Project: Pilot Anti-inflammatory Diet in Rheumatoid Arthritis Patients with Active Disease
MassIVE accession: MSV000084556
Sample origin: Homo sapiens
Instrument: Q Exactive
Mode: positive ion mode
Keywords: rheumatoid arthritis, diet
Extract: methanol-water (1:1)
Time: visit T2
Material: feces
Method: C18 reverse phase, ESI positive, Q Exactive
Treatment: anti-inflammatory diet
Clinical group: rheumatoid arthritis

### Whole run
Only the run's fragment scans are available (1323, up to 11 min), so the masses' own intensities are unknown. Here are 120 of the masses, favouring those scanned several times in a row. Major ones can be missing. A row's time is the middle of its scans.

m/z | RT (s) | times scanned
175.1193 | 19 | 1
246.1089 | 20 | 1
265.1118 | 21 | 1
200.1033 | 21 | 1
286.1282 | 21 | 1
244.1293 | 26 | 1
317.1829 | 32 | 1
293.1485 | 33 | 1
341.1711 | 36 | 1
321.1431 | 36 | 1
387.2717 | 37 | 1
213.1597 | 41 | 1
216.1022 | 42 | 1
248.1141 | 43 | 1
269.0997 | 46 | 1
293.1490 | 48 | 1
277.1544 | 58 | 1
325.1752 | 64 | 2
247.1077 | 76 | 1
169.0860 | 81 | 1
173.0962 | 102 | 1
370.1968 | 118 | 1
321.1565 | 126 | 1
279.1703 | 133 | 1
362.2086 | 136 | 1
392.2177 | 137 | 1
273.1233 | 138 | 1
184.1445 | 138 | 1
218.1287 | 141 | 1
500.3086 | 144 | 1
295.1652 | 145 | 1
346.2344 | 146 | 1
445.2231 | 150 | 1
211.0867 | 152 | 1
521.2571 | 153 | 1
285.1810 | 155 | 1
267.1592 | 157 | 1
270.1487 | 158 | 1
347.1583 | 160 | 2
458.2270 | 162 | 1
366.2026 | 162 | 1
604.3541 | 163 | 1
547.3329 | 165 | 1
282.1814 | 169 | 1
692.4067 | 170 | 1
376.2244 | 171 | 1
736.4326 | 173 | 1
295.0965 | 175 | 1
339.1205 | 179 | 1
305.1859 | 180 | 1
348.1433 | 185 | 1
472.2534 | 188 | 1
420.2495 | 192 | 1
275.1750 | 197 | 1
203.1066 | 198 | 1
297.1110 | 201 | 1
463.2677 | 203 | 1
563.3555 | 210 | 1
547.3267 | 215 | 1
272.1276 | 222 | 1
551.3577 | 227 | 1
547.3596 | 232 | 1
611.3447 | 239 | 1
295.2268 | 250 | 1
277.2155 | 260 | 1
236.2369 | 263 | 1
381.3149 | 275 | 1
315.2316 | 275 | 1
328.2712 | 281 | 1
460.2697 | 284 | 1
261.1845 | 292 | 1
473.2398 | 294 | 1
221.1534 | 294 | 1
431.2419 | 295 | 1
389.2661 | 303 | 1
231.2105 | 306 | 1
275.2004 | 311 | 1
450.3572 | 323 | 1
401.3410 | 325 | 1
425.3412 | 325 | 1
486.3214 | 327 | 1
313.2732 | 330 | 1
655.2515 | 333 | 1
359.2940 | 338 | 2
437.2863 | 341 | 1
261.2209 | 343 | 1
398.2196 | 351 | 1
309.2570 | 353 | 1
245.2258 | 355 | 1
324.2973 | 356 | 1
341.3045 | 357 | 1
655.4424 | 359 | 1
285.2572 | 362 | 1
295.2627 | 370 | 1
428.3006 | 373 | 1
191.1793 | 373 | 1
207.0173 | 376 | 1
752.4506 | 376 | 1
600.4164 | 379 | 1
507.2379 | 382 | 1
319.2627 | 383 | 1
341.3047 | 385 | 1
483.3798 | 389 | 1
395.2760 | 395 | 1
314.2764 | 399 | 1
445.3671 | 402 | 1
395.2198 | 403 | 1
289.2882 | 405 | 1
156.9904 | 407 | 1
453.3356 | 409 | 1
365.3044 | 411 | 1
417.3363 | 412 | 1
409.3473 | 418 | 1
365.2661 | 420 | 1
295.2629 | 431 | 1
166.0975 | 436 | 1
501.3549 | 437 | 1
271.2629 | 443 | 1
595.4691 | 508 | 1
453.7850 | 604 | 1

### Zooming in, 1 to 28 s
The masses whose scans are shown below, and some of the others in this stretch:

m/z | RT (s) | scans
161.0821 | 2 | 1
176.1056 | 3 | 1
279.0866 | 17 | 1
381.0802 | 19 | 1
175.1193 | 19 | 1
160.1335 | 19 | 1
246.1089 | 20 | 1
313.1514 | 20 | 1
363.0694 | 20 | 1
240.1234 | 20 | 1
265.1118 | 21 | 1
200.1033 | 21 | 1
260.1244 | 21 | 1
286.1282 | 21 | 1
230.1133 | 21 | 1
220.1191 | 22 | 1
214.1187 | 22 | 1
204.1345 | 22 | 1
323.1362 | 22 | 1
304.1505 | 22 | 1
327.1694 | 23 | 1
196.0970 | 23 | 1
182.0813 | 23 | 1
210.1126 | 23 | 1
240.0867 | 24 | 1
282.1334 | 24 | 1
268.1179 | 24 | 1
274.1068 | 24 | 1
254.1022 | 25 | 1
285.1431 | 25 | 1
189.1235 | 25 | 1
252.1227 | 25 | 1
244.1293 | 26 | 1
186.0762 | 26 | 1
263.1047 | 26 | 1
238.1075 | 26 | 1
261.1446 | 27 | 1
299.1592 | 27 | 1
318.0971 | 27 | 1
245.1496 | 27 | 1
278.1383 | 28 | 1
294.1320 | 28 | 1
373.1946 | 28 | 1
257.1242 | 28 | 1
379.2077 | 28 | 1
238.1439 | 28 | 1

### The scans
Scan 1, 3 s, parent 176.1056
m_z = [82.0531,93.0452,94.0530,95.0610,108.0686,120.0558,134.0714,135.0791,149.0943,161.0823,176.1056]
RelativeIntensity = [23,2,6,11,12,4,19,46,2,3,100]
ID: Small ions: 161.0823 C8H9N4+, 134.0714 C7H8N3+, 120.0558 C6H6N3+.

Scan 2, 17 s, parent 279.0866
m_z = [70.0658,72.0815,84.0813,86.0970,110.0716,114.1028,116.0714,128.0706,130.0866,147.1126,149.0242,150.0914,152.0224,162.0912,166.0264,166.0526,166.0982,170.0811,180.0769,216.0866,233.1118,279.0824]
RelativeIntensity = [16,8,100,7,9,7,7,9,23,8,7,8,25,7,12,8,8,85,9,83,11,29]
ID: Small ions: 147.1126 C6H15N2O2+, 130.0866 C6H12NO2+, 128.0706 C6H10NO2+, 116.0714 C5H10NO2+, 114.1028 C5H12N3+, 110.0716 C5H8N3+, 86.0970 C5H12N+, 84.0813 C5H10N+, 72.0815 C4H10N+, 70.0658 C4H8N+. Often a marker: 84.0813 (lysine or pipecolate immonium), 70.0658 (proline immonium); isomers are possible.

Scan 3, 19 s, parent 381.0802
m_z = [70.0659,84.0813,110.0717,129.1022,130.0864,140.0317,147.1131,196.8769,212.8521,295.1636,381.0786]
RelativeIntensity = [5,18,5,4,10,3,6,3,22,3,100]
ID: Small ions: 147.1131 C6H15N2O2+, 130.0864 C6H12NO2+, 129.1022 C6H13N2O+, 110.0717 C5H8N3+, 84.0813 C5H10N+, 70.0659 C4H8N+. Often a marker: 110.0717 (histidine immonium), 84.0813 (lysine or pipecolate immonium), 70.0659 (proline immonium); isomers are possible.

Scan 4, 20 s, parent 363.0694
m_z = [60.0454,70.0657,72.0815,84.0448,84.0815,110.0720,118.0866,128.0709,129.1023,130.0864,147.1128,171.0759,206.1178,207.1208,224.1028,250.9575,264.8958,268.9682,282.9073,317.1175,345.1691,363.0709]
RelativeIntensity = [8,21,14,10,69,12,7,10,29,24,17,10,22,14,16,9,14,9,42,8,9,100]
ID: Small ions: 147.1128 C6H15N2O2+, 130.0864 C6H12NO2+, 129.1023 C6H13N2O+, 128.0709 C6H10NO2+, 118.0866 C5H12NO2+, 84.0815 C5H10N+, 84.0448 C4H6NO+, 72.0815 C4H10N+, 70.0657 C4H8N+. Often a marker: 84.0815 (lysine or pipecolate immonium), 70.0657 (proline immonium); isomers are possible.

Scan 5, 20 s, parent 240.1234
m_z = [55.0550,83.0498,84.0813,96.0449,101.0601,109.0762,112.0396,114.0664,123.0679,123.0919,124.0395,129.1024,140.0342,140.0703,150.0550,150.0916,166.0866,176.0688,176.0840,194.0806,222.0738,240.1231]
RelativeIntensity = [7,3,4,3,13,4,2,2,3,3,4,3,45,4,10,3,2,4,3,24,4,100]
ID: Small ions: 150.0916 C9H12NO+, 140.0342 C6H6NO3+, 129.1024 C6H13N2O+, 124.0395 C6H6NO2+, 123.0919 C7H11N2+, 112.0396 C5H6NO2+, 109.0762 C6H9N2+, 101.0601 C5H9O2+, 96.0449 C5H6NO+, 84.0813 C5H10N+, 83.0498 C5H7O+, 55.0550 C4H7+.

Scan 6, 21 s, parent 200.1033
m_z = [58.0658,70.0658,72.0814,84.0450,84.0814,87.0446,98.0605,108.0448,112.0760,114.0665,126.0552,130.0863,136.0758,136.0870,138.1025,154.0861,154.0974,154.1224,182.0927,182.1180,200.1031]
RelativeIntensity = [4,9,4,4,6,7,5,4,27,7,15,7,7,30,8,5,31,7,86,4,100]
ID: Ion formula probably C8H14N3O3+.
Peaks:
58.0658 = C3H8N+ loss of C5H6N2O3
70.0658 = C4H8N+ loss of C4H6N2O3
72.0814 = C4H10N+ loss of C4H4N2O3
84.0450 = C4H6NO+ loss of C4H8N2O2
84.0814 = C5H10N+ loss of C3H4N2O3
87.0446 = C4H7O2+ loss of C4H7N3O
98.0605 = C5H8NO+ loss of C3H6N2O2
108.0448 = C6H6NO+ loss of C2H8N2O2
112.0760 = C6H10NO+ loss of C2H4N2O2
114.0665 = C4H8N3O+ loss of C4H6O2
126.0552 = C6H8NO2+ loss of C2H6N2O
130.0863 = C6H12NO2+ loss of C2H2N2O
136.0870 = C7H10N3+ loss of CH2O2 + H2O
138.1025 = C7H12N3+ loss of CH2O3
154.0974 = C7H12N3O+ loss of CH2O2
182.0927 = C8H12N3O2+ loss of H2O
200.1031 = precursor
Structure candidates for C8H13N3O3 [M+H]+, most likely first:
2-(2-hydroxyethylamino)-3-(1H-imidazol-5-yl)propanoic acid, O=C(O)C(Cc1cnc[nH]1)NCCO, p=11%
4-(2-imino-3-methyl-5-oxoimidazolidin-1-yl)butanoic acid, CN1CC(=O)N(CCCC(=O)O)C1=N, p=8%
other, p=81%

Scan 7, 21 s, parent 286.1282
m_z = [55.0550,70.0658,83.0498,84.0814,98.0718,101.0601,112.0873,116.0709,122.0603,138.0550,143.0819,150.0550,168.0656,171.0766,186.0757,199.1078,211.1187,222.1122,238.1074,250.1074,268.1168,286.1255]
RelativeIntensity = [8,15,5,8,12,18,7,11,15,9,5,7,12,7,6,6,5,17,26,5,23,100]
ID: Losses from the precursor: 2 H2O to 250.1074, CH2O2 + H2O to 222.1122, C8H13NO5 to 83.0498. Small ions: 143.0819 C6H11N2O2+, 138.0550 C7H8NO2+, 122.0603 C7H8NO+, 116.0709 C5H10NO2+, 112.0873 C5H10N3+, 101.0601 C5H9O2+, 84.0814 C5H10N+, 83.0498 C5H7O+, 70.0658 C4H8N+. Often a marker: 84.0814 (lysine or pipecolate immonium), 70.0658 (proline immonium); isomers are possible.

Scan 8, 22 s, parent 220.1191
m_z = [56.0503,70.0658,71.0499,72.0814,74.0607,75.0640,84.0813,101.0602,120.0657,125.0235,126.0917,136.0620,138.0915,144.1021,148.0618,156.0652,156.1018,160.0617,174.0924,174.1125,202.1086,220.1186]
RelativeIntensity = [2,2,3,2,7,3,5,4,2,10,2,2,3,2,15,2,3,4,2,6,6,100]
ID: Likely Zeatin, CC(=CCNc1nc[nH]c2ncnc1-2)CO or a close isomer (C10H13N5O, [M+H]+).
Peaks:
56.0503 = C3H6N+ loss of C7H8N4O
70.0658 = C4H8N+ loss of C6H6N4O
71.0499 = C4H7O+ loss of C6H7N5
72.0814 = C4H10N+ loss of C6H4N4O
74.0607 = C3H8NO+ loss of C7H6N4
84.0813 = C5H10N+ loss of C5H4N4O
126.0917 = C7H12NO+ loss of C3H2N4
136.0620 = C5H6N5+ loss of C5H8O
138.0915 = C8H12NO+ loss of C2H2N4
148.0618 = C6H6N5+ loss of C4H8O
160.0617 = C7H6N5+ loss of C3H8O
202.1086 = C10H12N5+ loss of H2O
220.1186 = precursor
Structure candidates for C10H13N5O [M+H]+, most likely first:
Zeatin, CC(=CCNc1nc[nH]c2ncnc1-2)CO, p=50%
[1-(7H-purin-6-yl)pyrrolidin-2-yl]methanol, OCC1CCCN1c1ncnc2nc[nH]c12, p=22%
1-(7H-purin-6-yl)piperidin-4-ol, OC1CCN(c2ncnc3nc[nH]c23)CC1, p=6%
other, p=22%

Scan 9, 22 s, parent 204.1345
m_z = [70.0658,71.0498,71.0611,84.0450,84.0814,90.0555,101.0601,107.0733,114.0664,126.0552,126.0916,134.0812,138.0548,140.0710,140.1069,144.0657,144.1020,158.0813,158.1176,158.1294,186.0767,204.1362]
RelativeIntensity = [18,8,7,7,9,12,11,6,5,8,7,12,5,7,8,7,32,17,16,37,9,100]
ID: Ion formula probably C8H18N3O3+. This spectrum alone may not be enough to confirm it.
Peaks:
70.0658 = C4H8N+ loss of C4H10N2O3
71.0498 = C4H7O+ loss of C4H11N3O2
71.0611 = C3H7N2+ loss of C5H11NO3
84.0450 = C4H6NO+ loss of C4H12N2O2
84.0814 = C5H10N+ loss of C3H8N2O3
90.0555 = C3H8NO2+ loss of C5H10N2O
101.0601 = C5H9O2+ loss of C3H9N3O
107.0733 = C7H9N+•
114.0664 = C4H8N3O+ loss of C4H10O2
126.0552 = C6H8NO2+
126.0916 = C7H12NO+ loss of CH6N2O2
134.0812 = C5H12NO3+ loss of C3H6N2
140.0710 = C7H10NO2+
144.0657 = C6H10NO3+ loss of C2H8N2
144.1020 = C7H14NO2+ loss of CH4N2O
158.0813 = C7H12NO3+ loss of CH6N2
158.1294 = C7H16N3O+ loss of CH2O2
204.1362 = precursor
Structure candidates for C8H17N3O3 [M+H]+, most likely first:
CN=C(NC)NCCCC(O)C(=O)O (in silico), p=11%
other, p=89%

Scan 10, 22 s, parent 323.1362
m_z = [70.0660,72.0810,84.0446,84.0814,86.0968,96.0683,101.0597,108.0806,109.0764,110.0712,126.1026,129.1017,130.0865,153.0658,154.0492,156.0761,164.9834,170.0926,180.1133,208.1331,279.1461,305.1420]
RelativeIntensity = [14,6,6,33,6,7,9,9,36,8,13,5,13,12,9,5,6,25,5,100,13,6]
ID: Losses from the precursor: CO2 to 279.1461. Small ions: 170.0926 C7H12N3O2+, 130.0865 C6H12NO2+, 126.1026 C6H12N3+, 110.0712 C5H8N3+, 109.0764 C6H9N2+, 108.0806 C7H10N+, 101.0597 C5H9O2+, 86.0968 C5H12N+, 84.0814 C5H10N+, 84.0446 C4H6NO+, 72.0810 C4H10N+. Often a marker: 84.0814 (lysine or pipecolate immonium); isomers are possible.

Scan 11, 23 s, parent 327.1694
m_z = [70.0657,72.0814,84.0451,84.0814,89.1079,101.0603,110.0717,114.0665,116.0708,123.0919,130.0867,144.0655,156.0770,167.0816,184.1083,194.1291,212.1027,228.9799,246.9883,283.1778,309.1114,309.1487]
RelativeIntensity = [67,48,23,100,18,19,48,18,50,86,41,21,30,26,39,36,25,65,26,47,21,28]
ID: Formula candidates: C19H23N2O3+ 0.85. The first would be C19H22N2O3 as [M+H]+. Under C19H23N2O3+: assigned product ions: 167.0816 C8H11N2O2+, 144.0655 C6H10NO3+, 130.0867 C6H12NO2+, 123.0919 C7H11N2+, 116.0708 C5H10NO2+, 101.0603 C5H9O2+, 89.1079 C4H13N2+, 84.0814 C5H10N+, 84.0451 C4H6NO+, 72.0814 C4H10N+, 70.0657 C4H8N+.

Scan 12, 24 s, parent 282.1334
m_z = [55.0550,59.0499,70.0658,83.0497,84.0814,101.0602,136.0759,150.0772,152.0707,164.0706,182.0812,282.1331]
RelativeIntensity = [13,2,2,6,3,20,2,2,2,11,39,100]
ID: Ion formula probably C14H20NO5+.
Peaks:
55.0550 = C4H7+
59.0499 = C3H7O+
70.0658 = C4H8N+
83.0497 = C5H7O+ loss of C9H13NO4
84.0814 = C5H10N+ loss of C9H10O5
101.0602 = C5H9O2+ loss of C9H11NO3
136.0759 = C8H10NO+ loss of C6H10O4
150.0772 = C5H12NO4+ loss of C9H8O
152.0707 = C8H10NO2+ loss of C6H10O3
164.0706 = C9H10NO2+ loss of C5H10O3
182.0812 = C9H12NO3+ loss of C5H8O2
282.1331 = precursor

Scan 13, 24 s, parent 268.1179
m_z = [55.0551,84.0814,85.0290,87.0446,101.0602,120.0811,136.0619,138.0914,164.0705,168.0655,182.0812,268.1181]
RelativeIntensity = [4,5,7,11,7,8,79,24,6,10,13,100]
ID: Ion formula probably C13H18NO5+. This spectrum alone may not be enough to confirm it.

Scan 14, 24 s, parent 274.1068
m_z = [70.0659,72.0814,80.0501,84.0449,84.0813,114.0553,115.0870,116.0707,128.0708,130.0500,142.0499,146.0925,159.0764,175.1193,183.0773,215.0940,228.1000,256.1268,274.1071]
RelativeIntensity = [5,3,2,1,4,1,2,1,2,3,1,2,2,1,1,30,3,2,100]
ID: C15H16NO4+ fits the precursor's mass; [M+H]+ of C15H15NO4. Structure not assigned.
Peaks:
70.0659 = C4H8N+
72.0814 = C4H10N+
80.0501 = C5H6N+ loss of C10H10O4
84.0449 = C4H6NO+ loss of C11H10O3
84.0813 = C5H10N+ loss of C10H6O4
114.0553 = C5H8NO2+ loss of C10H8O2
116.0707 = C5H10NO2+ loss of C10H6O2
128.0708 = C6H10NO2+ loss of C9H6O2
130.0500 = C5H8NO3+ loss of C10H8O
142.0499 = C6H8NO3+ loss of C9H8O
215.0940 = C13H13NO2+•
274.1071 = precursor

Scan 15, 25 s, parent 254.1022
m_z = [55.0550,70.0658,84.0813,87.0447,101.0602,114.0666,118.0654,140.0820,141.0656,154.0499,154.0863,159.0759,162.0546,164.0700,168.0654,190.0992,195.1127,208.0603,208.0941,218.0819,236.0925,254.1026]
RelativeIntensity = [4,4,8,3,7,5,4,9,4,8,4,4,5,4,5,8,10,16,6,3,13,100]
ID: Ion formula probably C12H16NO5+.
Peaks:
55.0550 = C4H7+ loss of C8H9NO5
70.0658 = C4H8N+ loss of C8H8O5
84.0813 = C5H10N+ loss of C7H6O5
87.0447 = C4H7O2+ loss of C8H9NO3
101.0602 = C5H9O2+ loss of C7H7NO3
118.0654 = C8H8N+ loss of C4H8O5
154.0499 = C7H8NO3+ loss of C5H8O2
154.0863 = C8H12NO2+ loss of C4H4O3
162.0546 = C9H8NO2+ loss of C3H8O3
164.0700 = C9H10NO2+ loss of C3H6O3
168.0654 = C8H10NO3+ loss of C4H6O2
208.0603 = C10H10NO4+ loss of C2H6O
218.0819 = C12H12NO3+ loss of 2 H2O
236.0925 = C12H14NO4+ loss of H2O
254.1026 = precursor
Structure candidates for C12H15NO5 [M+H]+, most likely first:
O=C(CCCCO)Nc1ccc(O)c(C(=O)O)c1 (in silico), p=14%
other, p=86%

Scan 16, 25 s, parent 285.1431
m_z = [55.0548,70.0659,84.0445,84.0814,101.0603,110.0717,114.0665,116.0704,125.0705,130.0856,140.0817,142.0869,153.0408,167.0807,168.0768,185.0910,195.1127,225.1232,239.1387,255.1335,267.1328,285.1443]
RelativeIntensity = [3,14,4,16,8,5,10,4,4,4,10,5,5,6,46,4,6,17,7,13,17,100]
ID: Losses from the precursor: H2O to 267.1328, CH2O to 255.1335, CH2O2 to 239.1387, C2H4O2 to 225.1232. Small ions: 142.0869 C7H12NO2+, 140.0817 C6H10N3O+, 116.0704 C5H10NO2+, 114.0665 C4H8N3O+, 110.0717 C5H8N3+, 101.0603 C5H9O2+, 84.0814 C5H10N+, 84.0445 C4H6NO+, 70.0659 C4H8N+, 55.0548 C4H7+. Often a marker: 84.0814 (lysine or pipecolate immonium), 70.0659 (proline immonium); isomers are possible.

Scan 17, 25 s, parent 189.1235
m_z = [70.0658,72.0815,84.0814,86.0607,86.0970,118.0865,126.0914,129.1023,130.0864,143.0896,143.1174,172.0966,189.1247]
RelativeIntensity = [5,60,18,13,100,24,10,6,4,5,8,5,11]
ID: Ion C8H17N2O3+, likely [M+H]+ of C8H16N2O3; structure open.
Peaks:
70.0658 = C4H8N+ loss of C4H9NO3
72.0815 = C4H10N+ loss of C4H7NO3
84.0814 = C5H10N+ loss of C3H7NO3
86.0607 = C4H8NO+ loss of C4H9NO2
86.0970 = C5H12N+ loss of C3H5NO3
118.0865 = C5H12NO2+ loss of C3H5NO
126.0914 = C7H12NO+ loss of CH5NO2
129.1023 = C6H13N2O+ loss of C2H4O2
130.0864 = C6H12NO2+ loss of C2H5NO
143.1174 = C7H15N2O+ loss of CH2O2
172.0966 = C8H14NO3+ loss of NH3
189.1247 = precursor
Structure candidates for C8H16N2O3 [M+H]+, most likely first:
N-alpha-acetyllysine, CC(=O)NC(CCCCN)C(=O)O, p=6%
2-(5-aminopentanoylamino)propanoic acid, CC(NC(=O)CCCCN)C(=O)O, p=6%
Ala-Val, CC(N)C(=O)NC(C(=O)O)C(C)C, p=5%
2-(3-aminopropanoylamino)-3-methylbutanoic acid, CC(C)C(NC(=O)CCN)C(=O)O, p=3%
other, p=80%

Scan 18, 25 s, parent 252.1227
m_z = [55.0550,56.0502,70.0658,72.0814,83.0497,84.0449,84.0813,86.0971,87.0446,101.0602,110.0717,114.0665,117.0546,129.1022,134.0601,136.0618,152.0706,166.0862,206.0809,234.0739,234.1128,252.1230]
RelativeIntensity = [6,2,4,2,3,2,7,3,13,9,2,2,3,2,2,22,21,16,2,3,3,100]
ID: Ion formula C13H18NO4+; adduct and structure open.
Peaks:
55.0550 = C4H7+ loss of C9H11NO4
56.0502 = C3H6N+ loss of C10H12O4
70.0658 = C4H8N+ loss of C9H10O4
72.0814 = C4H10N+ loss of C9H8O4
83.0497 = C5H7O+ loss of C8H11NO3
84.0449 = C4H6NO+ loss of C9H12O3
84.0813 = C5H10N+ loss of C8H8O4
86.0971 = C5H12N+ loss of C8H6O4
87.0446 = C4H7O2+ loss of C9H11NO2
101.0602 = C5H9O2+ loss of C8H9NO2
117.0546 = C5H9O3+ loss of C8H9NO
134.0601 = C8H8NO+ loss of C5H10O3
152.0706 = C8H10NO2+ loss of C5H8O2
166.0862 = C9H12NO2+ loss of C4H6O2
206.0809 = C11H12NO3+ loss of C2H6O
234.1128 = C13H16NO3+ loss of H2O
252.1230 = precursor

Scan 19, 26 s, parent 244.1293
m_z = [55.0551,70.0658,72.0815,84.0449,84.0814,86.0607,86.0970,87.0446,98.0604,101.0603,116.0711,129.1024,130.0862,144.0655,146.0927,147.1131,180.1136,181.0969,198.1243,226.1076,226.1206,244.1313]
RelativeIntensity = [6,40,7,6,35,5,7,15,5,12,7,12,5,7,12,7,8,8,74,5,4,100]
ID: Losses from the precursor: CH2O2 to 198.1243, CH2O2 + H2O to 180.1136. Formula candidates: C10H18N3O4+ 0.89. The first would be C10H17N3O4 as [M+H]+. Under C10H18N3O4+: peaks explained: 198.1243 C9H16N3O2+, 181.0969 C9H13N2O2+, 180.1136 C9H14N3O+, 147.1131 C6H15N2O2+, 146.0927 C5H12N3O2+, 144.0655 C6H10NO3+, 130.0862 C6H12NO2+, 129.1024 C6H13N2O+, 116.0711 C5H10NO2+, 101.0603 C5H9O2+, 98.0604 C5H8NO+, 87.0446 C4H7O2+, 86.0970 C5H12N+, 86.0607 C4H8NO+, 84.0814 C5H10N+, 84.0449 C4H6NO+, 72.0815 C4H10N+, 70.0658 C4H8N+, 55.0551 C4H7+.

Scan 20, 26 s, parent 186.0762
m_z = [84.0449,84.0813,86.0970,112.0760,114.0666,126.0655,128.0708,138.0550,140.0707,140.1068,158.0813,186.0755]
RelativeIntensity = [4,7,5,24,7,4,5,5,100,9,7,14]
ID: Ion formula C8H12NO4+; adduct and structure open.
Peaks:
84.0449 = C4H6NO+ loss of C4H6O3
84.0813 = C5H10N+ loss of C3H2O4
86.0970 = C5H12N+ loss of C3O4
112.0760 = C6H10NO+ loss of C2H2O3
128.0708 = C6H10NO2+ loss of C2H2O2
138.0550 = C7H8NO2+ loss of CH4O2
140.0707 = C7H10NO2+ loss of CH2O2
158.0813 = C7H12NO3+ loss of CO
186.0755 = precursor
Structure candidates for C8H11NO4 [M+H]+, most likely first:
1-(2-oxopropanoyl)pyrrolidine-2-carboxylic acid, CC(=O)C(=O)N1CCCC1C(=O)O, p=22%
other, p=78%

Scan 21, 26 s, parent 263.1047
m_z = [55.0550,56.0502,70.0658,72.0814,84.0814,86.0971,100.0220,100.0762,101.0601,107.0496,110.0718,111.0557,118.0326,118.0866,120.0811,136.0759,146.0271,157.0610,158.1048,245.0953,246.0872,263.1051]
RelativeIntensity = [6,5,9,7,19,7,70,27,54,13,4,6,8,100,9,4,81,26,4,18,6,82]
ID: Losses from the precursor: H2O to 245.0953. Formula candidates: C10H19N2O4S+ 0.63. The first would be C10H18N2O4S as [M+H]+. Under C10H19N2O4S+: fragments: 245.0953 C10H17N2O3S+, 157.0610 C6H9N2O3+, 146.0271 C5H8NO2S+, 136.0759 C8H10NO+, 120.0811 C8H10N+, 118.0866 C5H12NO2+, 118.0326 C4H8NOS+, 111.0557 C5H7N2O+, 107.0496 C7H7O+, 101.0601 C5H9O2+, 100.0762 C5H10NO+, 100.0220 C4H6NS+, 86.0971 C5H12N+, 84.0814 C5H10N+, 72.0814 C4H10N+, 70.0658 C4H8N+, 56.0502 C3H6N+, 55.0550 C4H7+.

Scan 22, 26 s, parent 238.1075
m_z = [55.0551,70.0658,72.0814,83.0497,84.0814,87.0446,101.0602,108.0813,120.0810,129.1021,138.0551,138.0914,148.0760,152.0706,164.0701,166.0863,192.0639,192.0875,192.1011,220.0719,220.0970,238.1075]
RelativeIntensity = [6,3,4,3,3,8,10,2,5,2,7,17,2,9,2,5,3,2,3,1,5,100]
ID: Ion C12H16NO4+, likely [M+H]+ of C12H15NO4; structure open.
Peaks:
55.0551 = C4H7+ loss of C8H9NO4
70.0658 = C4H8N+ loss of C8H8O4
72.0814 = C4H10N+ loss of C8H6O4
83.0497 = C5H7O+ loss of C7H9NO3
84.0814 = C5H10N+ loss of C7H6O4
87.0446 = C4H7O2+ loss of C8H9NO2
101.0602 = C5H9O2+ loss of C7H7NO2
108.0813 = C7H10N+ loss of C5H6O4
120.0810 = C8H10N+ loss of C4H6O4
138.0551 = C7H8NO2+ loss of C5H8O2
138.0914 = C8H12NO+ loss of C4H4O3
148.0760 = C9H10NO+ loss of C3H6O3
152.0706 = C8H10NO2+ loss of C4H6O2
164.0701 = C9H10NO2+ loss of C3H6O2
166.0863 = C9H12NO2+ loss of C3H4O2
220.0970 = C12H14NO3+ loss of H2O
238.1075 = precursor

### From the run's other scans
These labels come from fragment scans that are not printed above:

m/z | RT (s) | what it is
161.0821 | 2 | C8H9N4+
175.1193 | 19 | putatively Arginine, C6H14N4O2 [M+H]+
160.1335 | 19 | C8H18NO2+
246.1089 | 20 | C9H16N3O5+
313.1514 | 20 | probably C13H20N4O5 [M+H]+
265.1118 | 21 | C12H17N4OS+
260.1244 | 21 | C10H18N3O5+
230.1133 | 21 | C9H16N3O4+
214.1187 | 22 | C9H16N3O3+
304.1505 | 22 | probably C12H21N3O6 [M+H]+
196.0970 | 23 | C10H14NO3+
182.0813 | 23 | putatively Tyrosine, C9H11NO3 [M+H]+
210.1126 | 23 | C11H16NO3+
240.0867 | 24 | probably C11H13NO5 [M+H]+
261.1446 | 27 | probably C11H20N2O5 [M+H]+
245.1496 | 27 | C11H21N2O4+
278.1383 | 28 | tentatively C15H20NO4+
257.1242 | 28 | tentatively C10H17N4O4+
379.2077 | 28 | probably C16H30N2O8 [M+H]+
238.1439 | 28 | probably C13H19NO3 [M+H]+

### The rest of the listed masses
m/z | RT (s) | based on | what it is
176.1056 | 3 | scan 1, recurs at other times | unknown (perhaps background, or a peak's tail)
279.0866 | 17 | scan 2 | unknown
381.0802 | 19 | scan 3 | unknown
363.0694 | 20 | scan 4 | unknown
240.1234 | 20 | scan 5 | unknown
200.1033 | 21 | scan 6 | tentatively C8H14N3O3+
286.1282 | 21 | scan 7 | unknown
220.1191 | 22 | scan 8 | likely Zeatin or an isomer, C10H13N5O [M+H]+
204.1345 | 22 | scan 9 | tentatively C8H18N3O3+
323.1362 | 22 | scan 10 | unknown
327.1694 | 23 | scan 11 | unknown
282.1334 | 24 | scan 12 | tentatively C14H20NO5+
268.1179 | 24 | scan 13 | tentatively C13H18NO5+
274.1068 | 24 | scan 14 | probably C15H15NO4 [M+H]+
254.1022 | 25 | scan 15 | tentatively C12H16NO5+
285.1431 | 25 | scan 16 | unknown
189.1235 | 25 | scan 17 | probably C8H16N2O3 [M+H]+
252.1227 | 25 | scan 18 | C13H18NO4+
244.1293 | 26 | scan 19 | unknown
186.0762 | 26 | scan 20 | C8H12NO4+
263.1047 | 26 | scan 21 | unknown
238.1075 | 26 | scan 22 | probably C12H15NO4 [M+H]+
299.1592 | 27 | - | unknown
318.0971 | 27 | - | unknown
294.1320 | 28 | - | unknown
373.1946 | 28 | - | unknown